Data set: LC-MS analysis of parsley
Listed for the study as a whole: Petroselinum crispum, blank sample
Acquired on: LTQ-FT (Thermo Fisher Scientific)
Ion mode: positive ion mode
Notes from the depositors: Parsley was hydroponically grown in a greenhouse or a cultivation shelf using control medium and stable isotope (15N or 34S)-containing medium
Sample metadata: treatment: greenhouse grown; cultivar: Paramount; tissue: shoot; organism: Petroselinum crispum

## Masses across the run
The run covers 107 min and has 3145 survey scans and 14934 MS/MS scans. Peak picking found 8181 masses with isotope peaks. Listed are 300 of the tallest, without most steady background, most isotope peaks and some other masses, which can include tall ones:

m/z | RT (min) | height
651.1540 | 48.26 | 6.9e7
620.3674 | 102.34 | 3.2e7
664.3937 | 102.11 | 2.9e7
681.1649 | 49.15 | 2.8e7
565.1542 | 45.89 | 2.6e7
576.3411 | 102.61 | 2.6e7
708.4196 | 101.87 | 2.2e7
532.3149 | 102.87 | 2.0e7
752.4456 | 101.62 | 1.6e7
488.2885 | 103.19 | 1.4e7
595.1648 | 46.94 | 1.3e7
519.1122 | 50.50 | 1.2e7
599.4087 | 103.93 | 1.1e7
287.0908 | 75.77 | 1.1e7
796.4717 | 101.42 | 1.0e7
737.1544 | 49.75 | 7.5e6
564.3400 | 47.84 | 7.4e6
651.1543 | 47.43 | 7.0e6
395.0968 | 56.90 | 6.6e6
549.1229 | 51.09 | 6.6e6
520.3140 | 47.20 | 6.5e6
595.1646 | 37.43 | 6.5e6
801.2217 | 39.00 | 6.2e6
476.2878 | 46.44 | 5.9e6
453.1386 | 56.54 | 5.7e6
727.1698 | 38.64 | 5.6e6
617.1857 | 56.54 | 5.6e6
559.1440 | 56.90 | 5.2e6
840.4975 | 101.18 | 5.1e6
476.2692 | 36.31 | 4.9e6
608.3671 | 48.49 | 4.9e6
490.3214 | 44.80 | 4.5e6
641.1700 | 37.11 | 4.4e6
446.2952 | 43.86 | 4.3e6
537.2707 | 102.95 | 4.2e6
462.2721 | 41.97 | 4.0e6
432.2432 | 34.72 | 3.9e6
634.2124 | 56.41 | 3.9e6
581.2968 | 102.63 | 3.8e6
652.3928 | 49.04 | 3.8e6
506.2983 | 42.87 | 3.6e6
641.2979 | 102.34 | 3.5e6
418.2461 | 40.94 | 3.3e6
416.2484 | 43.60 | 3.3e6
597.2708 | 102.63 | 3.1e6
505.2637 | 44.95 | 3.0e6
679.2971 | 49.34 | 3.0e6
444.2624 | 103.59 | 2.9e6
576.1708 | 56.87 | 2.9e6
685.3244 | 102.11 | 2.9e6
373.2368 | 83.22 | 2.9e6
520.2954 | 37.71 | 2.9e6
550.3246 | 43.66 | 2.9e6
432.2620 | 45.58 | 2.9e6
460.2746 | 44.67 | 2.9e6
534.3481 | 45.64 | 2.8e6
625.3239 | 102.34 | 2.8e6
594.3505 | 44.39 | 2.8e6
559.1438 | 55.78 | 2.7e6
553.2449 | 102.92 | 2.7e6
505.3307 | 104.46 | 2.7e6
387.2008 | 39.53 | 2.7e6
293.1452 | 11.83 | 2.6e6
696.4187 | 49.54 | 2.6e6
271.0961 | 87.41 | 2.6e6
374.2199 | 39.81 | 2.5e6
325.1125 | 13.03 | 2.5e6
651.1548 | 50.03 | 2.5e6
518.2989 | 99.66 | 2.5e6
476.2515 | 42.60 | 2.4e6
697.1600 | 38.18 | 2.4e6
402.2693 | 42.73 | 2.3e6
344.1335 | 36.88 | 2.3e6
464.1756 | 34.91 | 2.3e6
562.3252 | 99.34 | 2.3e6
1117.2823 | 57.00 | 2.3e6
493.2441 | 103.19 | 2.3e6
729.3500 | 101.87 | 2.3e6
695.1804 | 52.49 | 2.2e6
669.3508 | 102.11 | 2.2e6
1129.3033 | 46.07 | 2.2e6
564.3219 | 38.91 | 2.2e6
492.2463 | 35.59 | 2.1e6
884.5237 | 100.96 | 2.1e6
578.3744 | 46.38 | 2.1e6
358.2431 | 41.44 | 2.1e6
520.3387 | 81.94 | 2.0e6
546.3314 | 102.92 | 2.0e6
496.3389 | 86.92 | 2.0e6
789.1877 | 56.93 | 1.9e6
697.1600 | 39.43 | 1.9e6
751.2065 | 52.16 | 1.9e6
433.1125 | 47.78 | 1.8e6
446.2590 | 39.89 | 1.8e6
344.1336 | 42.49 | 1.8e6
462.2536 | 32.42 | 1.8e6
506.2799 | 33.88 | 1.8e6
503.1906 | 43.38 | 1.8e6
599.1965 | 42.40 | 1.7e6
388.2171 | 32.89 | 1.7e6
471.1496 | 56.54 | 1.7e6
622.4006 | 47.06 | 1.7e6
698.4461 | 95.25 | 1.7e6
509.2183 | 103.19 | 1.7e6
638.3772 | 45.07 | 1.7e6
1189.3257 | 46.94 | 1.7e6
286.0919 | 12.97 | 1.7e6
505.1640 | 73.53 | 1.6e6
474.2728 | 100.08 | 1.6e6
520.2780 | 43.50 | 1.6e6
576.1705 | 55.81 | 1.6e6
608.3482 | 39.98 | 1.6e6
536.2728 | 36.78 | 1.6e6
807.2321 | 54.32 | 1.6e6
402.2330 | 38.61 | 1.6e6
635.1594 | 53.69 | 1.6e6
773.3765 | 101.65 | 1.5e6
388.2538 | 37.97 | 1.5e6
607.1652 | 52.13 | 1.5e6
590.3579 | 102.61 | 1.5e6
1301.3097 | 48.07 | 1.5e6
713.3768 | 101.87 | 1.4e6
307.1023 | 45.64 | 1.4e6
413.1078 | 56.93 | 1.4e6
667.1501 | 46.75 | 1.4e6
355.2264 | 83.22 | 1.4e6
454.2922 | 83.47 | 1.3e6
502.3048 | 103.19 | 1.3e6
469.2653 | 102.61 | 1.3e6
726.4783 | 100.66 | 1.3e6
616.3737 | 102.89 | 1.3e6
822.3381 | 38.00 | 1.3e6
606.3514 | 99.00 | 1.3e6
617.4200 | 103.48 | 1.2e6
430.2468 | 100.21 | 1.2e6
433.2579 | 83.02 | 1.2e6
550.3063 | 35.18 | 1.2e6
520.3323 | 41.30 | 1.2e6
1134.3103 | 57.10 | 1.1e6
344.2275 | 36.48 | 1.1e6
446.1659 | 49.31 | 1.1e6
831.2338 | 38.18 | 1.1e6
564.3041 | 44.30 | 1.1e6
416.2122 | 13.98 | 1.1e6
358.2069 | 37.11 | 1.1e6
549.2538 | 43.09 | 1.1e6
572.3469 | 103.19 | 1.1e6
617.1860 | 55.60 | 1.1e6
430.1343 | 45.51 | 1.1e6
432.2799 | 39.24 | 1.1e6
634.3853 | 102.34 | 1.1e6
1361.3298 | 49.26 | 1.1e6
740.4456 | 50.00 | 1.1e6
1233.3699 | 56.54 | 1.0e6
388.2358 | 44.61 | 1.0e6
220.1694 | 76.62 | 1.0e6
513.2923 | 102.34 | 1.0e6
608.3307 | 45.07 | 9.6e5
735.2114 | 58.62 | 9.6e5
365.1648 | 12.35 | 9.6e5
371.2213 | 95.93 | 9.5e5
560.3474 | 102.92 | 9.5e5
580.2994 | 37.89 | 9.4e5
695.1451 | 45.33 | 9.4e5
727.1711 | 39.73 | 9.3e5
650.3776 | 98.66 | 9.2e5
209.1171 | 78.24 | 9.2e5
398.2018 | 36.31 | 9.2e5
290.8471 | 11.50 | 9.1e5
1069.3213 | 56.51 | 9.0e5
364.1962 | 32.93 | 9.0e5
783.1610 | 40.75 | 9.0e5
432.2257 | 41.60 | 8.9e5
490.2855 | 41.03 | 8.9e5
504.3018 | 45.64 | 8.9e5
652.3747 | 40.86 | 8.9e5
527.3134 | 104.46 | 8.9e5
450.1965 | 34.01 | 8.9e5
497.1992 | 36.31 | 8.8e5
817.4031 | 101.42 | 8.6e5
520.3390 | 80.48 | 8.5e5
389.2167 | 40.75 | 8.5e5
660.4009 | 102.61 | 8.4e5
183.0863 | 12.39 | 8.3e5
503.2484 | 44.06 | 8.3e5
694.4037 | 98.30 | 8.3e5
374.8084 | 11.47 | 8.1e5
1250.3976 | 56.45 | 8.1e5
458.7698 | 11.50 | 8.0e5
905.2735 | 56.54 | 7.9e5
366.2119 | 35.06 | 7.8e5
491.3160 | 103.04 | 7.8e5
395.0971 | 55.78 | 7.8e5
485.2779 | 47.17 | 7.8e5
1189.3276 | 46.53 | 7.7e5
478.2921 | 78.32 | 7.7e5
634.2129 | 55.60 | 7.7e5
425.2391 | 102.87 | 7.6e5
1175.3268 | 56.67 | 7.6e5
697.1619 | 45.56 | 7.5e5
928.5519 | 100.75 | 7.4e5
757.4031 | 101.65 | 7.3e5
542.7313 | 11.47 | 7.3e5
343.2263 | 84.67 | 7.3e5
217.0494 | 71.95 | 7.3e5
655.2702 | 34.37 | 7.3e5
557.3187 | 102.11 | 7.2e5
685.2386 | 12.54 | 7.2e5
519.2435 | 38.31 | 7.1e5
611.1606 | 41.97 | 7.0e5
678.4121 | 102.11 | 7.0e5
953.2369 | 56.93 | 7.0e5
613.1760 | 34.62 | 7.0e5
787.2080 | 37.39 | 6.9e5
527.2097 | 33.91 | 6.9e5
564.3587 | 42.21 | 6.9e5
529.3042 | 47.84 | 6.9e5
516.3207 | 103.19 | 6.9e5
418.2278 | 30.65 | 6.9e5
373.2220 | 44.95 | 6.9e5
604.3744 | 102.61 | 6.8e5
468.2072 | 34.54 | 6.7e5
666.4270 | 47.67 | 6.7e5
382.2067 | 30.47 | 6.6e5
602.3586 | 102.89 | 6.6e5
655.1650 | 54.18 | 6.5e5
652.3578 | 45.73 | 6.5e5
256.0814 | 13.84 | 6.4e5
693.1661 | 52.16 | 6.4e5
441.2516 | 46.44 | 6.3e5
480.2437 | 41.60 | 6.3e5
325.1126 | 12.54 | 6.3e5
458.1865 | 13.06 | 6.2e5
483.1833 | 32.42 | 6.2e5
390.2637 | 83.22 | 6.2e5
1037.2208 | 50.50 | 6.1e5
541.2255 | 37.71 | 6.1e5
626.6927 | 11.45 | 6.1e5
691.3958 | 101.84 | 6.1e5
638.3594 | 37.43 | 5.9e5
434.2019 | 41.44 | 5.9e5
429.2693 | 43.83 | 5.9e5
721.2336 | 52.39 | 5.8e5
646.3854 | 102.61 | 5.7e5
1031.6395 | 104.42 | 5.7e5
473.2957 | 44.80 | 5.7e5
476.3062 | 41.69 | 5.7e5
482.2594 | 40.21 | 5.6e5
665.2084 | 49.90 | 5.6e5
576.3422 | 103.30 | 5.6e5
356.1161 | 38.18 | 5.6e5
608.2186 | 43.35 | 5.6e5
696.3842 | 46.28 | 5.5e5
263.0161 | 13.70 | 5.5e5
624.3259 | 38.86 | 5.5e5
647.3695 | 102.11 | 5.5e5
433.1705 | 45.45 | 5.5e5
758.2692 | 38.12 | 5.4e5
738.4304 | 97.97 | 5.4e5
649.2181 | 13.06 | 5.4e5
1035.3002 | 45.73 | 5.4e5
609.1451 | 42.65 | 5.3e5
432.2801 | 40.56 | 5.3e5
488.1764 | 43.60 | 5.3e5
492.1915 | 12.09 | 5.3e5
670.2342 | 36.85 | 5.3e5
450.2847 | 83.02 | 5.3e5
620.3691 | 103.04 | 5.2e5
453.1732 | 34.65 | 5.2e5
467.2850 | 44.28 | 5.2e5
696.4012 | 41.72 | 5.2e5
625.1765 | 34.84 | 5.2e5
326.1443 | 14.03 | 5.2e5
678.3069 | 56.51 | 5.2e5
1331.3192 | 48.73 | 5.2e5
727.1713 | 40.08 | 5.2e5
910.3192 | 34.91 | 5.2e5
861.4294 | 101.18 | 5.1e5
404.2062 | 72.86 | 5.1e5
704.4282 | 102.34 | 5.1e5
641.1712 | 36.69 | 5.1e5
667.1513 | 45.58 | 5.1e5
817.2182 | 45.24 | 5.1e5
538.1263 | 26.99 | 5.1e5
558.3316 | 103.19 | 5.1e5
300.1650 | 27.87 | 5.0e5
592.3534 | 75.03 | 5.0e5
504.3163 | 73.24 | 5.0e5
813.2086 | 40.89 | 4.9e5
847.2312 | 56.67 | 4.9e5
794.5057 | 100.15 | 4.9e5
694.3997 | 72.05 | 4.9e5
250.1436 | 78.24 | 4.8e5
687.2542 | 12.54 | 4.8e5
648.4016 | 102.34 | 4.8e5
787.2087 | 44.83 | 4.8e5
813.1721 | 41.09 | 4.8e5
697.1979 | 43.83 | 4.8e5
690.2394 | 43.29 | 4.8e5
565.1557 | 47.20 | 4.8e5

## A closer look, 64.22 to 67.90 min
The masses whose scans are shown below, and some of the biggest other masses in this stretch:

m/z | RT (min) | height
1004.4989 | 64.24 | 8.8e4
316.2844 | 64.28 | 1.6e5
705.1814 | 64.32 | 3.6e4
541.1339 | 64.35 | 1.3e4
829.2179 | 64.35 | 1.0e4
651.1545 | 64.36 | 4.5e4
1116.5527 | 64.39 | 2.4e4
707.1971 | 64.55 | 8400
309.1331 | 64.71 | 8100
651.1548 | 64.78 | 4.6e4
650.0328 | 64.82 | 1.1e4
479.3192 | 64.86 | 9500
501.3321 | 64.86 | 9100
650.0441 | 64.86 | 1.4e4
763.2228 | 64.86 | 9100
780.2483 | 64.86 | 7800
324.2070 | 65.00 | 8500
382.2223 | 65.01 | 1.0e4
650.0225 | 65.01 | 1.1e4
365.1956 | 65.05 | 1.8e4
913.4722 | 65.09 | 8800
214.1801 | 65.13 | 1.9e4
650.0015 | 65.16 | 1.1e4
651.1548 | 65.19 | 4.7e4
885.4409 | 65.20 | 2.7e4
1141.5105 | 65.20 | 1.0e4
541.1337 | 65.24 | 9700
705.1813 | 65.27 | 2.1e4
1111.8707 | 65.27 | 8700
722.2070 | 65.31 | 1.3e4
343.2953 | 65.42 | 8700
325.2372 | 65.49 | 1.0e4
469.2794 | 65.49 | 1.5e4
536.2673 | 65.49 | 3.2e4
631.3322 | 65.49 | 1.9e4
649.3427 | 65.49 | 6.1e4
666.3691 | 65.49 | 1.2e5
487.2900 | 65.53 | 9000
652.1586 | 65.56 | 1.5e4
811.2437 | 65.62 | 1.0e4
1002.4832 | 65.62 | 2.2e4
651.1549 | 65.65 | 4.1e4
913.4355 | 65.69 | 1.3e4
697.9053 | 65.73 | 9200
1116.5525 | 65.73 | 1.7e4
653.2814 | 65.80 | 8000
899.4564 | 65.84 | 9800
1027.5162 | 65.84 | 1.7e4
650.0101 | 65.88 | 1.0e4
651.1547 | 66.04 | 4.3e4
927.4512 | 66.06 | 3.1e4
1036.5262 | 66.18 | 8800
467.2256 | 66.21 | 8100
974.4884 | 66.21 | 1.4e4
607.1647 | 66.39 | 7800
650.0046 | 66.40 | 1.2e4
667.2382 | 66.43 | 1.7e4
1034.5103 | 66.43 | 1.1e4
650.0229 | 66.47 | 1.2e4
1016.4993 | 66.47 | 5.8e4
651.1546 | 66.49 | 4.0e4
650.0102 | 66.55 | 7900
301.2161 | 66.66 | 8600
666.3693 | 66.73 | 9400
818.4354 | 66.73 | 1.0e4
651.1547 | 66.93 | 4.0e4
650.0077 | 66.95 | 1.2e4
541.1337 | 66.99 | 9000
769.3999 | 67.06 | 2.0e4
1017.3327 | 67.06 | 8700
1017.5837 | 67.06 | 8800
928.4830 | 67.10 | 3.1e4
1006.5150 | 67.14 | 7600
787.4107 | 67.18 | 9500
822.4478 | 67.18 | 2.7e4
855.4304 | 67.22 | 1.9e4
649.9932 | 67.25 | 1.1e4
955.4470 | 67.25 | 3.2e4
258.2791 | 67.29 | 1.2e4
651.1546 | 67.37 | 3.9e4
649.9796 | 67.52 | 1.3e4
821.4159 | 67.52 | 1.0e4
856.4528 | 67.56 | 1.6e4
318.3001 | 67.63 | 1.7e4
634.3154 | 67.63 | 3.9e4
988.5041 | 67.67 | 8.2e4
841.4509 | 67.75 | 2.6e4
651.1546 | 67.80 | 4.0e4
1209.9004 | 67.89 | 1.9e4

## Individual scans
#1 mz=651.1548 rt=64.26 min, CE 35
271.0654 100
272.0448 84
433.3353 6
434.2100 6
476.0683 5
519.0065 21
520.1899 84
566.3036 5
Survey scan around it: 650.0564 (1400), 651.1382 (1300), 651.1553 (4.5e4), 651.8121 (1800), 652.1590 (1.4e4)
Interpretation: Ion formula C29H31O17+; adduct and structure open. This scan alone may not settle the call.

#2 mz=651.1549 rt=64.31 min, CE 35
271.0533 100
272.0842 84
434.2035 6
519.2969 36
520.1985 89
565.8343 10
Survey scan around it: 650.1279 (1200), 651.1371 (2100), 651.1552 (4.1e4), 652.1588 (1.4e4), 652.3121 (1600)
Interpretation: Ion formula C29H31O17+; adduct and structure open. This scan alone may not settle the call.
Peaks:
272.0842 = C19H12O2+•

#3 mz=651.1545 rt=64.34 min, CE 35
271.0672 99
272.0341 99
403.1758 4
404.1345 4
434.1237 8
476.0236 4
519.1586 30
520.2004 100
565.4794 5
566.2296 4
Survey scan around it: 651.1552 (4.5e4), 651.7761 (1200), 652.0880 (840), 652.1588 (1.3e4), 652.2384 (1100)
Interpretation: Ion formula C29H31O17+; adduct and structure open. This scan alone may not settle the call.

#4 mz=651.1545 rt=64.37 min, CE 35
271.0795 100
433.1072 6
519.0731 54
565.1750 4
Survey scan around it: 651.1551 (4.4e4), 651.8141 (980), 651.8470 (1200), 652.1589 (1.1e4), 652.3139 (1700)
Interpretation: Ion formula C29H31O17+; adduct and structure open. This scan alone may not settle the call.

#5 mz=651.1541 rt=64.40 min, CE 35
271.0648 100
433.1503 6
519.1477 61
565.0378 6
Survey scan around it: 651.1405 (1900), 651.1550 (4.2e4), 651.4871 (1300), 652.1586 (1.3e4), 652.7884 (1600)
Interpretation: Ion formula C29H31O17+; adduct and structure open. This scan alone may not settle the call.
Peaks:
271.0648 = C8H15O10+
433.1503 = C22H25O9+
519.1477 = C25H27O12+

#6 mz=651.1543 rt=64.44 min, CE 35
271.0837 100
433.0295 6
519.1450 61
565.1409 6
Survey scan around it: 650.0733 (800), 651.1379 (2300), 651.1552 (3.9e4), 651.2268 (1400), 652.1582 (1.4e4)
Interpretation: Ion formula C29H31O17+; adduct and structure open. This scan alone may not settle the call.

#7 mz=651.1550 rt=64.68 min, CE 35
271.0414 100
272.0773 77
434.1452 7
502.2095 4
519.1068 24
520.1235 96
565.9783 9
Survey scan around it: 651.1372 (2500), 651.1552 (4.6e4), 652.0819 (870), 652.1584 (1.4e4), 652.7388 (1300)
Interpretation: Ion formula C29H31O17+; adduct and structure open. This scan alone may not settle the call.

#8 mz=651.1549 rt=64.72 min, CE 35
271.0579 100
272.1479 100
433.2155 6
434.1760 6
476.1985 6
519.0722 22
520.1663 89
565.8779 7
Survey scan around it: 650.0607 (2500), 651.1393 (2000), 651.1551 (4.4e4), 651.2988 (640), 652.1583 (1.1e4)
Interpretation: Ion formula C29H31O17+; adduct and structure open. This scan alone may not settle the call. Much of the strong signal is not assigned to this ion.

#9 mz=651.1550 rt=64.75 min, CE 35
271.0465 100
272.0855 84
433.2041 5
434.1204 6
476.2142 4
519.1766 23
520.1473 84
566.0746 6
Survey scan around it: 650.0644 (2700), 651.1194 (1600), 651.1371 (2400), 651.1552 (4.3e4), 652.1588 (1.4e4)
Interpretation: Ion formula C29H31O17+; adduct and structure open. This scan alone may not settle the call.

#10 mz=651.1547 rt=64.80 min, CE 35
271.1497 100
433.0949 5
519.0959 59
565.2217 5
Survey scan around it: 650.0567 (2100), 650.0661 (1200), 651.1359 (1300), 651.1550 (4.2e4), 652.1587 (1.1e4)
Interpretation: Ion formula C29H31O17+; adduct and structure open. This scan alone may not settle the call.

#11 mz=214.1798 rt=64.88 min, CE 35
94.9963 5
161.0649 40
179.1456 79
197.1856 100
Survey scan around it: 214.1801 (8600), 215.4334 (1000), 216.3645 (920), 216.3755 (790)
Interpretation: Ion formula C12H24NO2+; adduct and structure open. This scan alone may not settle the call. Much of the strong signal is not assigned to this ion.

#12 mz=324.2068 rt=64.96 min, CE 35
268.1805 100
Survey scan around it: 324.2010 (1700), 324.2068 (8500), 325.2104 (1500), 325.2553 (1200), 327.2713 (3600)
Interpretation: Tentative composition C20H26N3O+.
Peaks:
268.1805 = C17H22N3+ loss of C3H4O

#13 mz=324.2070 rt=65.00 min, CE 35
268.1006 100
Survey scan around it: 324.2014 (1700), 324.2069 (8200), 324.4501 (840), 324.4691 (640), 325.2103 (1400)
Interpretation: Tentative composition C20H26N3O+. This scan alone may not settle the call. Much of the strong signal is not assigned to this ion.

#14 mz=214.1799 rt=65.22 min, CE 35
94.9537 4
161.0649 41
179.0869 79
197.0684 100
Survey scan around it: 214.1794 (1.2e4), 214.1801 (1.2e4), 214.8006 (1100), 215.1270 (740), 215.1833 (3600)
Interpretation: Ion formula C12H24NO2+; adduct and structure open. This scan alone may not settle the call. Much of the strong signal is not assigned to this ion. The spectrum may be mixed.

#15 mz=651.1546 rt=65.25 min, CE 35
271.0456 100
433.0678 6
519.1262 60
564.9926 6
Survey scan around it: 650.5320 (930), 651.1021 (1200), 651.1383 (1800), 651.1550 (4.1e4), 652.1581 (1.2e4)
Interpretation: Ion formula C29H31O17+; adduct and structure open. This scan alone may not settle the call.
Peaks:
271.0456 = C11H11O8+

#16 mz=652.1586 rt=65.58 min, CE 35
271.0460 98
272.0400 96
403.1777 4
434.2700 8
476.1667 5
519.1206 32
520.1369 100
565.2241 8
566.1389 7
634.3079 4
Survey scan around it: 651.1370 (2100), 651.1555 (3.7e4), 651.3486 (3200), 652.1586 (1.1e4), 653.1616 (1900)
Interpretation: Ion formula C29H31O17+; adduct and structure open. The selected precursor is its M+1 isotope peak.

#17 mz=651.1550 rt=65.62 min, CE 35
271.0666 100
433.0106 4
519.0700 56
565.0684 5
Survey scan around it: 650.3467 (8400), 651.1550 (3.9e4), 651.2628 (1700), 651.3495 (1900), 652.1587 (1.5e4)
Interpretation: Tentative composition C29H31O17+.
Candidates, with the chance of each:
0.11 Malonylapiin, O=C(O)CC(=O)OCC1OC(Oc2cc(O)c3c(=O)cc(-c4ccc(O)cc4)oc3c2)C(OC2OCC(O)(CO)C2O)C(O)C1O as [M+H]+
0.04 O=C(O)CC(=O)OCC1OC(Oc2cc3c(O)cc(O)cc3[o+]c2-c2ccc(O)cc2)C(OC2OCC(O)C(O)C2O)C(O)C1O as [M]+
0.04 Apigenin 7-O-(6''-malonyl-apiosyl-glucoside), O=C(O)CC(=O)OCC1OC(OCC2OC(Oc3cc(O)c4c(=O)cc(-c5ccc(O)cc5)oc4c3)C(O)C(O)C2O)C(O)C1O as [M+H]+
0.81 something else
Peaks:
271.0666 = C8H15O10+

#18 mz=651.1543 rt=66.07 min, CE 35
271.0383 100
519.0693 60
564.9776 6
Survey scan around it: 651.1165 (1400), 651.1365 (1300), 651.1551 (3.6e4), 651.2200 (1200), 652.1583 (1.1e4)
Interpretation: C29H31O17+; most likely C29H30O17 as [M+H]+. No structure assigned. This scan alone may not settle the call.

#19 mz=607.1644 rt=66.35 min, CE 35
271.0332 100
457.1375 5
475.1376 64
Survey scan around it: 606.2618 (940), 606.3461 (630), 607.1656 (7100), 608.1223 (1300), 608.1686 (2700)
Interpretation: Tentative formulas, best first: C22H32N4O14P+ 0.09. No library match.

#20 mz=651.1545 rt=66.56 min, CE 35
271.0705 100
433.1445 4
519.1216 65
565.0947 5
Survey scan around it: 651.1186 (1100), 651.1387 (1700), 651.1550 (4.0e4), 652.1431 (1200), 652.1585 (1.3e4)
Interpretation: Ion formula C29H31O17+; adduct and structure open. This scan alone may not settle the call. Much of the strong signal is not assigned to this ion.

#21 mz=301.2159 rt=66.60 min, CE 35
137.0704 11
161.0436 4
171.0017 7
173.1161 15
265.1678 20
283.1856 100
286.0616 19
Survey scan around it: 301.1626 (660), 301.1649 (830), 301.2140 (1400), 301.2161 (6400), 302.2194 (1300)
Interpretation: Tentative composition C20H29O2+. This scan alone may not settle the call. Much of the strong signal is not assigned to this ion.

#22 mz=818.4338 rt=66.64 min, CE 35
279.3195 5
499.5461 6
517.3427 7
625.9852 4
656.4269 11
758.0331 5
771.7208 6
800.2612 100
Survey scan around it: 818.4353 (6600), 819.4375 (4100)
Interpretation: Tentative composition C45H56N9O6+. Much of the strong signal is not assigned to this ion.

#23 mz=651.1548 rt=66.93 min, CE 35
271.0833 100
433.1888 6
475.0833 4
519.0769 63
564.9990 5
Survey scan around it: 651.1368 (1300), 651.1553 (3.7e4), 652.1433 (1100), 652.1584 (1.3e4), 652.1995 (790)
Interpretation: Ion formula C29H31O17+; adduct and structure open. This scan alone may not settle the call.

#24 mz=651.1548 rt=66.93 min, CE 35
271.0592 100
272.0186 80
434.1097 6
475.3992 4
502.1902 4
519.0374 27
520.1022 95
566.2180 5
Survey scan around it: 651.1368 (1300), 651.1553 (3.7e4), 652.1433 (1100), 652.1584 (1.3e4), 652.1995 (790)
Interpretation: C29H31O17+; most likely C29H30O17 as [M+H]+. No structure assigned. This scan alone may not settle the call.
Peaks:
271.0592 = C15H11O5+
520.1022 = C27H20O11+•

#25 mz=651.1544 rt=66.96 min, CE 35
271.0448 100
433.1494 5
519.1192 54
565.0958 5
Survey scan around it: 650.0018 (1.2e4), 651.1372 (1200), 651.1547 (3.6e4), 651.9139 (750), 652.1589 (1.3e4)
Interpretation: C29H31O17+; most likely C29H30O17 as [M+H]+. No structure assigned. This scan alone may not settle the call.
Peaks:
271.0448 = C11H11O8+
433.1494 = C22H25O9+
565.0958 = C28H21O13+

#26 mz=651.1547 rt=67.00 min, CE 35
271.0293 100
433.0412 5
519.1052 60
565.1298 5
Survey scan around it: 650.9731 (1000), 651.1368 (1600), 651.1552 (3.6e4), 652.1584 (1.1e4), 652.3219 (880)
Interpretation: C29H31O17+; most likely C29H30O17 as [M+H]+. No structure assigned. This scan alone may not settle the call.
Peaks:
271.0293 = C7H11O11+
433.0412 = C19H13O12+

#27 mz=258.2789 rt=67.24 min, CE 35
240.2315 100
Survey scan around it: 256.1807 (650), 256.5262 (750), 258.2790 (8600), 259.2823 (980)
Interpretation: Tentative composition C16H36NO+. This scan alone may not settle the call. Much of the strong signal is not assigned to this ion.

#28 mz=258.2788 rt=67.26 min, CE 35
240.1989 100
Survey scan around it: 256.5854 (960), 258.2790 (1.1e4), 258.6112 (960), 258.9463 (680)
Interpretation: Tentative composition C16H36NO+. Much of the strong signal is not assigned to this ion.

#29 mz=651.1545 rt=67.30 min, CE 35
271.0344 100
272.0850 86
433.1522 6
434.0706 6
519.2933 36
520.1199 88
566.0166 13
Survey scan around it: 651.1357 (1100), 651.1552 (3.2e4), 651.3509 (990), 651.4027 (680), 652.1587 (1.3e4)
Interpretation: Ion formula C29H31O17+; adduct and structure open. This scan alone may not settle the call.

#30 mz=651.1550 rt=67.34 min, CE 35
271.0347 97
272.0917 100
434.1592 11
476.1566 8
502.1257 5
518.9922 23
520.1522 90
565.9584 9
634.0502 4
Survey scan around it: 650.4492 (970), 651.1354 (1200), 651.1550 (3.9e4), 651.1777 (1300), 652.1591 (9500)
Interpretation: Ion formula C29H31O17+; adduct and structure open. This scan alone may not settle the call. Much of the strong signal is not assigned to this ion.

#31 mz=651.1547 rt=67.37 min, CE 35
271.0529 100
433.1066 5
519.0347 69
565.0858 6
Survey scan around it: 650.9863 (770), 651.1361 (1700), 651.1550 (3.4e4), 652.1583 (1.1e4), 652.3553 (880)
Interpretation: Ion formula C29H31O17+; adduct and structure open. This scan alone may not settle the call.

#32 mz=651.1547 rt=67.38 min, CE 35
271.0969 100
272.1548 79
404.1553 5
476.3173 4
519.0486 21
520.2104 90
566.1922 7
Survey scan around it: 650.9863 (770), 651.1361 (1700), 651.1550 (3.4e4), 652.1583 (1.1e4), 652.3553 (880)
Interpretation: Ion formula C29H31O17+; adduct and structure open. This scan alone may not settle the call.
Peaks:
271.0969 = C16H15O4+
272.1548 = C21H20+•

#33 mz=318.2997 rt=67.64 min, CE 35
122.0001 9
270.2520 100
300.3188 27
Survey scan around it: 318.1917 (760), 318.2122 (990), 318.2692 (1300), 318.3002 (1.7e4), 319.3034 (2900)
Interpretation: Tentative composition C18H40NO3+. Much of the strong signal is not assigned to this ion.

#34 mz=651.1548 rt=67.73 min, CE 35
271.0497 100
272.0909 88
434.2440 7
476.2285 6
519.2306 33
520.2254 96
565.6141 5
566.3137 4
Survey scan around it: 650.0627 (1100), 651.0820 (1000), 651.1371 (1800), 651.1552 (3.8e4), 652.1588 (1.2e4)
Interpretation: Ion formula C29H31O17+; adduct and structure open. This scan alone may not settle the call. Much of the strong signal is not assigned to this ion.

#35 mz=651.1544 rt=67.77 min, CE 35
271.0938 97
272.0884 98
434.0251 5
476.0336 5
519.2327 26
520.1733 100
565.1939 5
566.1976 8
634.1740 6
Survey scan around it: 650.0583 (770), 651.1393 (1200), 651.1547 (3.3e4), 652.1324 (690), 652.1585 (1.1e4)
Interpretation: Ion formula C29H31O17+; adduct and structure open. This scan alone may not settle the call.

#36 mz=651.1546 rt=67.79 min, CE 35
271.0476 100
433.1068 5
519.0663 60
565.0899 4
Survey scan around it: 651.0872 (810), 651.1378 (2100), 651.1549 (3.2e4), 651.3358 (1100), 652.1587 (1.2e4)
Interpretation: Ion formula C29H31O17+; adduct and structure open. This scan alone may not settle the call. Much of the strong signal is not assigned to this ion.

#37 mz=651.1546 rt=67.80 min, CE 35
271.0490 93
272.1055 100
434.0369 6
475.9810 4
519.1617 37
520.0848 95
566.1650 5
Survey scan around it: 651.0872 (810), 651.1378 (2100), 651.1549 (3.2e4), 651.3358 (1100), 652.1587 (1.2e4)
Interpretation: Ion formula C29H31O17+; adduct and structure open. This scan alone may not settle the call.
Peaks:
272.1055 = C16H16O4+•
520.0848 = C23H20O14+•

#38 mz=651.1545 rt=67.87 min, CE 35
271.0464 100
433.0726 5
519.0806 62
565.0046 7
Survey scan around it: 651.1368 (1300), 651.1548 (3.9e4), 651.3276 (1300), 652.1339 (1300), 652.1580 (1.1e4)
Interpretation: Tentative formulas, best first: C23H32N4O16P+ 0.21. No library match.

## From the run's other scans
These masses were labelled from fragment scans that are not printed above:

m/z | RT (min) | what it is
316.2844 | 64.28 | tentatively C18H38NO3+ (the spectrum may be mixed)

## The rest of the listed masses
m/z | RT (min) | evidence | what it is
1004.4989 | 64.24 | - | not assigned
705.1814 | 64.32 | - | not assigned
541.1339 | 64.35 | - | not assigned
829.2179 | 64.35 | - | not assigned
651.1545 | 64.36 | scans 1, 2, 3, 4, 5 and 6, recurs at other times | probably C29H31O17+ (perhaps background, or a peak's tail)
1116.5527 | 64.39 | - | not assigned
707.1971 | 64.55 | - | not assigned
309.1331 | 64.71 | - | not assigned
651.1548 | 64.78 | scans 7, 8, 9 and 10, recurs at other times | probably C29H31O17+ (perhaps background, or a peak's tail)
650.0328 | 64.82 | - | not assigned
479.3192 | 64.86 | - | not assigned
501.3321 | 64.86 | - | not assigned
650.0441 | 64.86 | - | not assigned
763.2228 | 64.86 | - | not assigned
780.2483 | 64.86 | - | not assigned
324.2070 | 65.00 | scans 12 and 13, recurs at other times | tentatively C20H26N3O+ (perhaps background, or a peak's tail)
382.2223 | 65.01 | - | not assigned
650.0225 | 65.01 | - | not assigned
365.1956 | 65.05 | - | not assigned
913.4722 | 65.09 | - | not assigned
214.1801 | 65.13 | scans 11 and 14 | probably C12H24NO2+ (the spectrum may be mixed)
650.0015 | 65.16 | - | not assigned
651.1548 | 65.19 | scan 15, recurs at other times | probably C29H31O17+ (perhaps background, or a peak's tail)
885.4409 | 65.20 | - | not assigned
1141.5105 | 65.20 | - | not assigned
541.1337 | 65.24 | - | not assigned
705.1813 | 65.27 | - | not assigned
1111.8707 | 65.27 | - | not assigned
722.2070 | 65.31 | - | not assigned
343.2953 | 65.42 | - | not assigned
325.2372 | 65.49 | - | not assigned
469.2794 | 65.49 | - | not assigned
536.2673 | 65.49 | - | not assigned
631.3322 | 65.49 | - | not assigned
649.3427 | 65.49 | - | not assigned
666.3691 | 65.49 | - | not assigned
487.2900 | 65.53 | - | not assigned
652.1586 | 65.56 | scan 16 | perhaps an isotope peak of C29H31O17+
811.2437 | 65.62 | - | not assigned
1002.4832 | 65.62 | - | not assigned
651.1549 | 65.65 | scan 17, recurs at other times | tentatively C29H31O17+ (perhaps background, or a peak's tail)
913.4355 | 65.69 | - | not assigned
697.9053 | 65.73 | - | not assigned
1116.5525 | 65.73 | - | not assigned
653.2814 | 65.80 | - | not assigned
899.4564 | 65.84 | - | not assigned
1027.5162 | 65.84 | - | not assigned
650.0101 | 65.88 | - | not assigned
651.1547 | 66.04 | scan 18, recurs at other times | probably C29H30O17 [M+H]+ (perhaps background, or a peak's tail)
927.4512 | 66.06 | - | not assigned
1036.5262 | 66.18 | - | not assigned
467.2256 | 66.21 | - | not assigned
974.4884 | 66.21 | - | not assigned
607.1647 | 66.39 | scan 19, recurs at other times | not assigned (perhaps background, or a peak's tail)
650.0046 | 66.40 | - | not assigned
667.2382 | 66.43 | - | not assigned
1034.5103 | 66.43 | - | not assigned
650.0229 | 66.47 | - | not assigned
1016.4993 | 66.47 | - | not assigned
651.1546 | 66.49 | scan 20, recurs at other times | probably C29H31O17+ (the spectrum may be mixed) (perhaps background, or a peak's tail)
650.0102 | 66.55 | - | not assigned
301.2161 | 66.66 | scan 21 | tentatively C20H29O2+ (the spectrum may be mixed)
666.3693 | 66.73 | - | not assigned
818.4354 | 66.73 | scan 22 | tentatively C45H56N9O6+ (the spectrum may be mixed)
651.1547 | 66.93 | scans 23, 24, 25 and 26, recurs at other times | probably C29H30O17 [M+H]+ (perhaps background, or a peak's tail)
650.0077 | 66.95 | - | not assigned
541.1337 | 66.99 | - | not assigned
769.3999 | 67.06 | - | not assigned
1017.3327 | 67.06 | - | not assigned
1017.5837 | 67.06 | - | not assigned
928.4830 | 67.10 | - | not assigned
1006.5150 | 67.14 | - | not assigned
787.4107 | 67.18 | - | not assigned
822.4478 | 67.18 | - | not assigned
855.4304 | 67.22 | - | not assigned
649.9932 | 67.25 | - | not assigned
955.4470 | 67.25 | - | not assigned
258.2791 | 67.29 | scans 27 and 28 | tentatively C16H36NO+ (the spectrum may be mixed)
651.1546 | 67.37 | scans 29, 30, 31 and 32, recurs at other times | probably C29H31O17+ (perhaps background, or a peak's tail)
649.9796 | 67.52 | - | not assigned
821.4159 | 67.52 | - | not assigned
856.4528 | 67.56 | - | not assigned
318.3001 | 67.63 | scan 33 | tentatively C18H40NO3+ (the spectrum may be mixed)
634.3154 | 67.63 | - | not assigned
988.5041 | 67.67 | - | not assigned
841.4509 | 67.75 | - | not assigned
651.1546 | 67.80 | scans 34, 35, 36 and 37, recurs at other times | probably C29H31O17+ (the spectrum may be mixed) (perhaps background, or a peak's tail)
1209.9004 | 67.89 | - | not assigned